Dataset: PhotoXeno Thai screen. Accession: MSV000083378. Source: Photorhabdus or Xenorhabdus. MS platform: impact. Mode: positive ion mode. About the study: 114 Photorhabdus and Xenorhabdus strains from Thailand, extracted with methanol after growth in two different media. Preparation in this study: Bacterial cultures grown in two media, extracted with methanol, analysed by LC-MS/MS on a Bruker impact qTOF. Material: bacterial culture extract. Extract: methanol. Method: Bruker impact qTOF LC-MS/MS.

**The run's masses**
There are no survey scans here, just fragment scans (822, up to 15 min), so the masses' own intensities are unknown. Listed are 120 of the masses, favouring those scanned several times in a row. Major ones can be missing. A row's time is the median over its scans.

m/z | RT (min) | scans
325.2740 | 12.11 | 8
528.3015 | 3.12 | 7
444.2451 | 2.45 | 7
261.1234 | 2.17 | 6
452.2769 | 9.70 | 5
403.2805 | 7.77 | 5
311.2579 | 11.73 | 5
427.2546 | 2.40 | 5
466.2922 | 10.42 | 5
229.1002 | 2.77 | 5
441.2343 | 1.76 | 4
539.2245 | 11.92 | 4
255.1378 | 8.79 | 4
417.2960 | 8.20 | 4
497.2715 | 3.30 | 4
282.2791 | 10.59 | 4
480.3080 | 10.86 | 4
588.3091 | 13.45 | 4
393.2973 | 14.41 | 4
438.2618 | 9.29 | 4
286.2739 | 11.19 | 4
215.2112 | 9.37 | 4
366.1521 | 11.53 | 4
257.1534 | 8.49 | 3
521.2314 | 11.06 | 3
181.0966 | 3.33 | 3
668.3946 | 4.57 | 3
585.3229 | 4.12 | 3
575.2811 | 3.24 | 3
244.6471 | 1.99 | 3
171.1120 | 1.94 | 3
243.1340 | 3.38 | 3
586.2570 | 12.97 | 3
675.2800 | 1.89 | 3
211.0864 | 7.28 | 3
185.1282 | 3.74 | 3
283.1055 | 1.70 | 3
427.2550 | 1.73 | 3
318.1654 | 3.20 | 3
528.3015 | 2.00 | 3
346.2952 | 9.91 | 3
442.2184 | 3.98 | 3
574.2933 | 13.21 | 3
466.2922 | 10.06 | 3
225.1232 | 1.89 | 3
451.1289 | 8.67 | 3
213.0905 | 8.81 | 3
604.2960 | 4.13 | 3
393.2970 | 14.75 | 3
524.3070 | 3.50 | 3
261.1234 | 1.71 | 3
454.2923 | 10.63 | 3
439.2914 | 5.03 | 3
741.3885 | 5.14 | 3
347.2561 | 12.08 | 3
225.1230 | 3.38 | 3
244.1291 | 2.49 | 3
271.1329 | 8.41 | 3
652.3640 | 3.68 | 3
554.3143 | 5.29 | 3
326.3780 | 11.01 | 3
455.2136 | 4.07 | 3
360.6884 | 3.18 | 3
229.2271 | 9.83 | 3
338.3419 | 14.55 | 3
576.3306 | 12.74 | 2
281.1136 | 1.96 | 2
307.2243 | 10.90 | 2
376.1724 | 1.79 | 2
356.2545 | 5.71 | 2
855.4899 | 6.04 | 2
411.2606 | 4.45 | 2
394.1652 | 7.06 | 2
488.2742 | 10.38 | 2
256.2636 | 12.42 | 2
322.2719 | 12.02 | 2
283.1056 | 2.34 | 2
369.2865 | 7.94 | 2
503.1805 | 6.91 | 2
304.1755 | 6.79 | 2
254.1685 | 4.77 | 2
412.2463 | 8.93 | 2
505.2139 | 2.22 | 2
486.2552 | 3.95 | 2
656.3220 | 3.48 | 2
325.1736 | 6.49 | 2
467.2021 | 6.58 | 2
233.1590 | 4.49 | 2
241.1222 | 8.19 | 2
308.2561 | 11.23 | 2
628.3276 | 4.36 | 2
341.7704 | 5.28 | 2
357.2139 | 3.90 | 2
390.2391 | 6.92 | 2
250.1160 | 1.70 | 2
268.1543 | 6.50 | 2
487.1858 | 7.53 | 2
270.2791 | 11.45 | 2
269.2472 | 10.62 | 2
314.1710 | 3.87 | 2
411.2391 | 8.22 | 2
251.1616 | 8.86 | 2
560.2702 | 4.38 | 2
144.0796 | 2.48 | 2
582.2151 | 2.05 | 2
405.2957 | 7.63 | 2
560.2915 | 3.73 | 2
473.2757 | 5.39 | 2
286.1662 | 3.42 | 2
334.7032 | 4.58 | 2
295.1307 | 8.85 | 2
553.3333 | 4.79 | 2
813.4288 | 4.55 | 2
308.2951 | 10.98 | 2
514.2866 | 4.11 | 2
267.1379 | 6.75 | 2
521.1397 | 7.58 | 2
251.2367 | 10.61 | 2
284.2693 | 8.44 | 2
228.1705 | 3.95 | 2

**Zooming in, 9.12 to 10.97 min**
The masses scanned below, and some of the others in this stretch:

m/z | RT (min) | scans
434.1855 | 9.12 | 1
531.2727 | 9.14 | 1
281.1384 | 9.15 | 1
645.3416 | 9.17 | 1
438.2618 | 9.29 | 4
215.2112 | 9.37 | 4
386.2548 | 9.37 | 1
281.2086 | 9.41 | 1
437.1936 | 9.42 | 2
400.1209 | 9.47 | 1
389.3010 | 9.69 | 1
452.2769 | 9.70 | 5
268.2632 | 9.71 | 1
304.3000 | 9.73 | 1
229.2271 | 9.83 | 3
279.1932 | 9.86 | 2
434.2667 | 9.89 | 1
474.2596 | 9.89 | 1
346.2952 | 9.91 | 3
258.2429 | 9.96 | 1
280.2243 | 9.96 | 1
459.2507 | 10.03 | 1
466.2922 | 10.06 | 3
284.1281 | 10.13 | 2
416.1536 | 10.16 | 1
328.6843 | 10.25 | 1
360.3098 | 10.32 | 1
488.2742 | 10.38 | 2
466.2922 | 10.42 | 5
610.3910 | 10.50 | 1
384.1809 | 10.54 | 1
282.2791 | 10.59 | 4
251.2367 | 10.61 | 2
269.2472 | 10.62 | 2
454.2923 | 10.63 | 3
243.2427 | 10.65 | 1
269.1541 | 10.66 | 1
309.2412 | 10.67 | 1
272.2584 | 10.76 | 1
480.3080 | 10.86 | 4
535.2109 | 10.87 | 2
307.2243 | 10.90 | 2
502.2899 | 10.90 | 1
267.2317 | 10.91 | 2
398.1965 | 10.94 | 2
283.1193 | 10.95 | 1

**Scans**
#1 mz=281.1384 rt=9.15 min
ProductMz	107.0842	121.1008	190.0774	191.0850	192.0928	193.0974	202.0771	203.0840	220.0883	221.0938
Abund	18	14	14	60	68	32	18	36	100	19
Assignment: Precursor loses C3H9NO2 to 190.0774.

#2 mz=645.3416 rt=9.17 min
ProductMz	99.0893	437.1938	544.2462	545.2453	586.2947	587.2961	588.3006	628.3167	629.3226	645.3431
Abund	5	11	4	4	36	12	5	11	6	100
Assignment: Formula candidates: C33H49N4O9+ 0.13; C37H49N4O4S+ 0.11; C40H45N4O4+ 0.09. Precursor loses NH3 to 628.3167. By mass alone: 99.0893 C5H11N2+.

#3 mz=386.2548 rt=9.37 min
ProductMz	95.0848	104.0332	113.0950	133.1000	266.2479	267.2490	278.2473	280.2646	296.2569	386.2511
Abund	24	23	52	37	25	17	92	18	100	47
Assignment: Likely formula C20H35NO6 ([M+H]+, ion C20H36NO6+). Estimated probability 0.78.
Annotated peaks: 95.0848 = C7H11+; 104.0332 = C3H6NO3+; 113.0950 = C7H13O+; 133.1000 = C10H13+; 266.2479 = C17H32NO+; 278.2473 = C18H32NO+; 280.2646 = C18H34NO+; 296.2569 = C18H34NO2+ loss of C2H2O4; 386.2511 = C20H36NO6+ precursor

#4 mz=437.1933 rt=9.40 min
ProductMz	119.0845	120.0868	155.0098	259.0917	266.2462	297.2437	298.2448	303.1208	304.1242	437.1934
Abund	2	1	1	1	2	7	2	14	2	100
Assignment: Likely formula C24H30O6 ([M+Na]+, ion C24H30NaO6+). A better scan would help confirm this. Estimated probability 0.89.
Chance of each structure for C24H30O6 [M+Na]+: Dimethyldibenzylidene sorbitol, Cc1ccc(C2OC3COC(c4ccc(C)c(C)c4)OC3C(C(O)CO)O2)cc1C: 0.19; CCc1ccc(C2OC3COC(c4ccc(CC)cc4)OC3C(C(O)CO)O2)cc1: 0.04; Cc1ccc(C2OC3COC(c4ccc(C)cc4C)OC3C(C(O)CO)O2)c(C)c1: 0.04; Cc1ccc(C2OCC(C3OC(c4ccc(C)c(C)c4)OC3C(O)CO)O2)cc1C: 0.03; other: 0.70
Annotated peaks: 119.0845 = C9H11+; 259.0917 = C13H16NaO4+; 437.1934 = C24H30NaO6+ precursor

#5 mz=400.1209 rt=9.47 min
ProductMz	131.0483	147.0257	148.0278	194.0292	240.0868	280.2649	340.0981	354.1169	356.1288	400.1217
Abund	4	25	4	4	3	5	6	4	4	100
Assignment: Precursor loses CO2 to 356.1288, CH2O2 to 354.1169, C2H4O2 to 340.0981.

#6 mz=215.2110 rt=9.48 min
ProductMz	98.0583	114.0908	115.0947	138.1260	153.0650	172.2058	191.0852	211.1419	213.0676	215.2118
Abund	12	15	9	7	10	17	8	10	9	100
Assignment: Precursor loses HNCO to 172.2058. By mass alone: 172.2058 C11H26N+.

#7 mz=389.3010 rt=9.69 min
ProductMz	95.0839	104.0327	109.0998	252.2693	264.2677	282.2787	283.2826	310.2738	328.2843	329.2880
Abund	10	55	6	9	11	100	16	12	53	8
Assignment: Formula candidates: C20H41N2O5+ 0.11. By mass alone: 104.0327 C3H6NO3+.

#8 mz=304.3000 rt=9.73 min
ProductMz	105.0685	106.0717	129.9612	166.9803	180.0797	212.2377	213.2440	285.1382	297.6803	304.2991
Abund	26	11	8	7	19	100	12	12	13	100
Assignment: Tentatively Benzododecinium, CCCCCCCCCCCC[N+](C)(C)Cc1ccccc1 or a related isomer (C21H38N, [M]+). Estimated probability 0.58. Likely class: Benzene and substituted derivatives.
Annotated peaks: 105.0685 = C8H9+; 212.2377 = C14H30N+ loss of C7H8; 304.2991 = C21H38N+ precursor

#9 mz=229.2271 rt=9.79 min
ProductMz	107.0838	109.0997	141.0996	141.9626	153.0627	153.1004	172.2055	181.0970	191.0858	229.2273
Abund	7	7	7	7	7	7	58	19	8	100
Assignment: Likely formula C13H28N2O ([M+H]+, ion C13H29N2O+). A better scan would help confirm this. Estimated probability 0.89.
Chance of each structure for C13H28N2O [M+H]+: 2-amino-N-undecylacetamide, CCCCCCCCCCCNC(=O)CN: 0.39; other: 0.61
Annotated peaks: 107.0838 = C8H11+; 109.0997 = C8H13+; 172.2055 = C11H26N+ loss of C2H3NO; 229.2273 = C13H29N2O+ precursor

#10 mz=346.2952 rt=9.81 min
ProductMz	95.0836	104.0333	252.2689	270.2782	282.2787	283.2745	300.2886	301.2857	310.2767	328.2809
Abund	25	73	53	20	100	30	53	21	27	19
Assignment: Best ion formula, uncertain: C19H40NO4+. A better scan would help confirm this. Estimated probability 0.74.
Annotated peaks: 95.0836 = C7H11+; 104.0333 = C3H6NO3+; 252.2689 = C17H34N+ loss of C2H6O4; 270.2782 = C17H36NO+ loss of C2H4O3; 282.2787 = C18H36NO+ loss of CH2O2 + H2O; 300.2886 = C18H38NO2+ loss of CH2O2; 328.2809 = C19H38NO3+ loss of H2O

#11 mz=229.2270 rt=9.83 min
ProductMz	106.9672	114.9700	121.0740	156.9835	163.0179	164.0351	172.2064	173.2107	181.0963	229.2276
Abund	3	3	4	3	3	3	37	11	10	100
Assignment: Likely formula C13H28N2O ([M+H]+, ion C13H29N2O+). A better scan would help confirm this. Estimated probability 0.89.
Chance of each structure for C13H28N2O [M+H]+: 2-amino-N-undecylacetamide, CCCCCCCCCCCNC(=O)CN: 0.39; other: 0.61
Annotated peaks: 172.2064 = C11H26N+ loss of C2H3NO; 229.2276 = C13H29N2O+ precursor

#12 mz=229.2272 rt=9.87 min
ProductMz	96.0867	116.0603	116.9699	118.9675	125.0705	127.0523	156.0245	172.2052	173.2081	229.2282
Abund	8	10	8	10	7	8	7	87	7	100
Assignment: Likely formula C13H28N2O ([M+H]+, ion C13H29N2O+). A better scan would help confirm this. Estimated probability 0.89.
Chance of each structure for C13H28N2O [M+H]+: 2-amino-N-undecylacetamide, CCCCCCCCCCCNC(=O)CN: 0.39; other: 0.61
Annotated peaks: 172.2052 = C11H26N+ loss of C2H3NO; 229.2282 = C13H29N2O+ precursor

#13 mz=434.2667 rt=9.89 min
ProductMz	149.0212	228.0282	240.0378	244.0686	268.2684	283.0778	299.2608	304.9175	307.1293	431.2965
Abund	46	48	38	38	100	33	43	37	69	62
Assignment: Best ion formula, uncertain: C21H41NO6P+. This ion alone may not settle the call. Much of the strong signal is not assigned to this ion.

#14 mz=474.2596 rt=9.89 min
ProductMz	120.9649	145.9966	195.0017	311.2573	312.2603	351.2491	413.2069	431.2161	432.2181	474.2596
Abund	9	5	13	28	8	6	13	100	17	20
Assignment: Tentatively the lipid LPE 16:1 (C21H42NO7P, [M+Na]+). Estimated probability 0.51.
Annotated peaks: 145.9966 = C2H6NNaO3P+; 195.0017 = C3H9NaO6P+; 351.2491 = C19H36NaO4+; 413.2069 = C19H35NaO6P+ loss of C2H7NO; 431.2161 = C19H37NaO7P+ loss of C2H5N; 474.2596 = C21H42NNaO7P+ precursor

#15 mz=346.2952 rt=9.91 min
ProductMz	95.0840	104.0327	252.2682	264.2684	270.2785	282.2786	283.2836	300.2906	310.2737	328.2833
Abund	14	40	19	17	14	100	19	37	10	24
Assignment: Best ion formula, uncertain: C19H40NO4+. A better scan would help confirm this. Estimated probability 0.51.
Annotated peaks: 95.0840 = C7H11+; 104.0327 = C3H6NO3+; 252.2682 = C17H34N+ loss of C2H6O4; 264.2684 = C18H34N+; 270.2785 = C17H36NO+ loss of C2H4O3; 282.2786 = C18H36NO+ loss of CH2O2 + H2O; 300.2906 = C18H38NO2+ loss of CH2O2; 310.2737 = C19H36NO2+ loss of 2 H2O; 328.2833 = C19H38NO3+ loss of H2O

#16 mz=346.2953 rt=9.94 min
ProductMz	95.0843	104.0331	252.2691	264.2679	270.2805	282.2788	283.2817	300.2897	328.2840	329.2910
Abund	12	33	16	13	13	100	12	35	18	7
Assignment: Best ion formula, uncertain: C19H40NO4+. A better scan would help confirm this. Estimated probability 0.82.
Annotated peaks: 95.0843 = C7H11+; 104.0331 = C3H6NO3+; 252.2691 = C17H34N+ loss of C2H6O4; 264.2679 = C18H34N+; 270.2805 = C17H36NO+ loss of C2H4O3; 282.2788 = C18H36NO+ loss of CH2O2 + H2O; 300.2897 = C18H38NO2+ loss of CH2O2; 328.2840 = C19H38NO3+ loss of H2O

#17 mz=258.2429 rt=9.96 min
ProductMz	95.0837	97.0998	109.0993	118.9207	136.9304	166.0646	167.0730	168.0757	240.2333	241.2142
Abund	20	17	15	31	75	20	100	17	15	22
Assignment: Best ion formula, uncertain: C15H32NO2+. Much of the strong signal is not assigned to this ion.

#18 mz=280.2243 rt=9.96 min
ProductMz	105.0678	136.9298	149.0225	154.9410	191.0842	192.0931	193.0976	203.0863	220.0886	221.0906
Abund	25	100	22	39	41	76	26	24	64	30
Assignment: Best ion formula, uncertain: C15H31NNaO2+. This ion alone may not settle the call. Much of the strong signal is not assigned to this ion.

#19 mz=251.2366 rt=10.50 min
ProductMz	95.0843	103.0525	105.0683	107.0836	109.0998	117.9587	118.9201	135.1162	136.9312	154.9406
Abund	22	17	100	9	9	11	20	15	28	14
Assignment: Best ion formula, uncertain: C17H31O+. A better scan would help confirm this. Estimated probability 0.74.
Annotated peaks: 95.0843 = C7H11+; 105.0683 = C8H9+; 107.0836 = C8H11+; 109.0998 = C8H13+; 135.1162 = C10H15+

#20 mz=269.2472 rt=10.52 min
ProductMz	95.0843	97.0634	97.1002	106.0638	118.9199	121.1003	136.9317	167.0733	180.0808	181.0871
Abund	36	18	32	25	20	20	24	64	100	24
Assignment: Best ion formula, uncertain: C17H33O2+. A better scan would help confirm this. Much of the strong signal is not assigned to this ion.

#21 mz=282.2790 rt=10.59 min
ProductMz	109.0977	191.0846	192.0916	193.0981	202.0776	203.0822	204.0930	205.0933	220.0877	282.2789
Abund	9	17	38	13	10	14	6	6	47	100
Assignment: No annotation.

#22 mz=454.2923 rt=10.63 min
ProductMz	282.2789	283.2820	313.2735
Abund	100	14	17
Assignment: Likely the lipid LPE 16:0 (C21H44NO7P, [M+H]+). Estimated probability 0.86.
Annotated peaks: 282.2789 = C18H36NO+; 313.2735 = C19H37O3+

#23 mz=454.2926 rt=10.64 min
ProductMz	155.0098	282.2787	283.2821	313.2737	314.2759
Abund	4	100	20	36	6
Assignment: Likely the lipid LPE 16:0 (C21H44NO7P, [M+H]+). Estimated probability 0.85.
Annotated peaks: 155.0098 = C3H8O5P+; 282.2787 = C18H36NO+; 313.2737 = C19H37O3+

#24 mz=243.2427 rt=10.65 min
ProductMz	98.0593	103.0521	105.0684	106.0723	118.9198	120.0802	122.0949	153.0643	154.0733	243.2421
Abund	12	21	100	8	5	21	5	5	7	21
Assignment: Formula candidates: C14H31N2O+ 0.31.

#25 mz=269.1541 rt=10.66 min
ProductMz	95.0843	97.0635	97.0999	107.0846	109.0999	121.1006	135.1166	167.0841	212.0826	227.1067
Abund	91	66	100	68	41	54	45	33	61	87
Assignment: Formula candidates: C18H21O2+ 0.38. Precursor loses C3H6 to 227.1067. By mass alone: 135.1166 C10H15+, 97.0999 C7H13+.

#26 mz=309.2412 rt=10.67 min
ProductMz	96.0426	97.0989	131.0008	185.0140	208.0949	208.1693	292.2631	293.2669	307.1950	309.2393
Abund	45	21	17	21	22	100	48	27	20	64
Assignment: By mass alone: 97.0989 C7H13+.

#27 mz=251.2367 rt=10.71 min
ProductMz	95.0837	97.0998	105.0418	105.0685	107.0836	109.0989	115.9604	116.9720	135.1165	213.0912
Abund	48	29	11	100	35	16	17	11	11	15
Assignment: Best ion formula, uncertain: C17H31O+. A better scan would help confirm this. Estimated probability 0.80.
Annotated peaks: 95.0837 = C7H11+; 97.0998 = C7H13+; 105.0685 = C8H9+; 107.0836 = C8H11+; 109.0989 = C8H13+; 135.1165 = C10H15+

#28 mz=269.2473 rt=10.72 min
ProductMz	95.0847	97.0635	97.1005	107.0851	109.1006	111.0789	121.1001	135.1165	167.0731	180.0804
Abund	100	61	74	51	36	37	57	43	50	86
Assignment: Best ion formula, uncertain: C17H33O2+. Estimated probability 0.88.
Annotated peaks: 95.0847 = C7H11+; 97.0635 = C6H9O+; 97.1005 = C7H13+; 107.0851 = C8H11+; 109.1006 = C8H13+; 111.0789 = C7H11O+; 121.1001 = C9H13+; 135.1165 = C10H15+

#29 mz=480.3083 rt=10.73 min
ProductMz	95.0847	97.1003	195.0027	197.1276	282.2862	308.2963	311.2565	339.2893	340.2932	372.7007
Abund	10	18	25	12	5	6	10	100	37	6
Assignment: Best ion formula, uncertain: C23H47NO7P+. Estimated probability 0.83. Likely class: Glycerophospholipids.
Annotated peaks: 95.0847 = C7H11+; 97.1003 = C7H13+; 195.0027 = C5H8O6P+; 197.1276 = C8H22O3P+; 308.2963 = C20H38NO+; 311.2565 = C19H35O3+; 339.2893 = C21H39O3+

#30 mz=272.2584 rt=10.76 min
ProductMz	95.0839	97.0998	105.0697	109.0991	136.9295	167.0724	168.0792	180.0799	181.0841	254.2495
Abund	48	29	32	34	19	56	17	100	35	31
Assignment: Best ion formula, uncertain: C16H34NO2+. Much of the strong signal is not assigned to this ion.

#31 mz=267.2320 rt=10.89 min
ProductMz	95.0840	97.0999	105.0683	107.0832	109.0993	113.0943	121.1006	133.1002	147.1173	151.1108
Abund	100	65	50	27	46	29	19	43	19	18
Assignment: Best ion formula, uncertain: C17H31O2+. A better scan would help confirm this. Estimated probability 0.79.
Annotated peaks: 95.0840 = C7H11+; 97.0999 = C7H13+; 105.0683 = C8H9+; 107.0832 = C8H11+; 109.0993 = C8H13+; 113.0943 = C7H13O+; 121.1006 = C9H13+; 133.1002 = C10H13+; 151.1108 = C10H15O+

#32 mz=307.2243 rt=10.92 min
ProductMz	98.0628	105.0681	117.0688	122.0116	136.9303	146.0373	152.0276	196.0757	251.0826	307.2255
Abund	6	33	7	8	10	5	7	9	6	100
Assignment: Best ion formula, uncertain: C19H31O3+.

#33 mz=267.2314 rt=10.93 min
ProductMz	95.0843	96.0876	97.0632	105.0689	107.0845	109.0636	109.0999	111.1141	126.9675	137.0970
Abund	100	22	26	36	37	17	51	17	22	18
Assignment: Best ion formula, uncertain: C17H31O2+. Estimated probability 0.81.
Annotated peaks: 95.0843 = C7H11+; 97.0632 = C6H9O+; 105.0689 = C8H9+; 107.0845 = C8H11+; 109.0636 = C7H9O+; 109.0999 = C8H13+; 137.0970 = C9H13O+

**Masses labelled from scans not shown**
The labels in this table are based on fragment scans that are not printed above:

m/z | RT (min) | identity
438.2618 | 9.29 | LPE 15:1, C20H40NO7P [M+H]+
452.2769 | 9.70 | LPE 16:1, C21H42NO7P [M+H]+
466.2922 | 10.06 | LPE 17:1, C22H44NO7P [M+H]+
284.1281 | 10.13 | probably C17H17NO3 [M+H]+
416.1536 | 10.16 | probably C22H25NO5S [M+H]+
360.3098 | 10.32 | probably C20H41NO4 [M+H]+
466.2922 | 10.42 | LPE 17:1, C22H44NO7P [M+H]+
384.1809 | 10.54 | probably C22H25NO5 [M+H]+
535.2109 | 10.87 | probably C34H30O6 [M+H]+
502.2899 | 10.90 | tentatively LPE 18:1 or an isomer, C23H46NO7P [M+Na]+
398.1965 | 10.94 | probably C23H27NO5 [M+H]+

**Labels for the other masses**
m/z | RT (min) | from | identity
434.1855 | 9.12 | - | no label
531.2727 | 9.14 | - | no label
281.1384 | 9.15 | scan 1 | no label
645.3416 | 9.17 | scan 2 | no label
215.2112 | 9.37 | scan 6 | no label
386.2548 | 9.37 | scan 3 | probably C20H35NO6 [M+H]+
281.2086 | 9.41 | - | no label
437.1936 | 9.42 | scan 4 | probably C24H30O6 [M+Na]+
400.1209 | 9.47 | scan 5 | no label
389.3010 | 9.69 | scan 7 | no label
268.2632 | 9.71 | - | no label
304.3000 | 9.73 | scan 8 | tentatively Benzododecinium or an isomer, C21H38N [M]+, usually a lab contaminant
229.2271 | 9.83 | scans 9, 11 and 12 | probably C13H28N2O [M+H]+
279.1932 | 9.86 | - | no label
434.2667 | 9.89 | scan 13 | tentatively C21H41NO6P+ (the spectrum may be mixed)
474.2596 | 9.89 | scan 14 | tentatively LPE 16:1, C21H42NO7P [M+Na]+
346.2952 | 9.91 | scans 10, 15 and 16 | tentatively C19H40NO4+
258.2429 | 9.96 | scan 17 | tentatively C15H32NO2+ (the spectrum may be mixed)
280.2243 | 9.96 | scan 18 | tentatively C15H31NNaO2+ (the spectrum may be mixed)
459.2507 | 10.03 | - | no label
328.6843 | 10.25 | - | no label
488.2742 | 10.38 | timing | probably [M+Na]+ of the molecule that gives 466.2922 (LPE 17:1)
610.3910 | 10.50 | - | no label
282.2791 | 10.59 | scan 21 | no label
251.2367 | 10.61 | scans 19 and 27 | tentatively C17H31O+
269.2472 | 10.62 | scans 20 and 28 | tentatively C17H33O2+ (the spectrum may be mixed)
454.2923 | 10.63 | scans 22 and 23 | likely LPE 16:0, C21H44NO7P [M+H]+
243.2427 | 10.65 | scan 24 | no label
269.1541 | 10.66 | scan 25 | no label
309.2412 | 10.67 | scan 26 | no label
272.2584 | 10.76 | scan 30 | tentatively C16H34NO2+ (the spectrum may be mixed)
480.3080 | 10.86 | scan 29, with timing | probably [M+H]+ of the molecule that gives 502.2899 (tentatively LPE 18:1 or an isomer)
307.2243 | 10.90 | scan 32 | tentatively C19H31O3+
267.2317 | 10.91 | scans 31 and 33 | tentatively C17H31O2+
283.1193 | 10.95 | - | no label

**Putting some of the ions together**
- At 10.42 min, 2 masses probably come from one molecule, LPE 17:1 (C22H44NO7P): 466.2922 [M+H]+ and 488.2742 [M+Na]+.
- At 10.90 min, 2 masses probably come from one molecule, tentatively LPE 18:1 or an isomer (C23H46NO7P): 502.2899 [M+Na]+ and 480.3080 [M+H]+.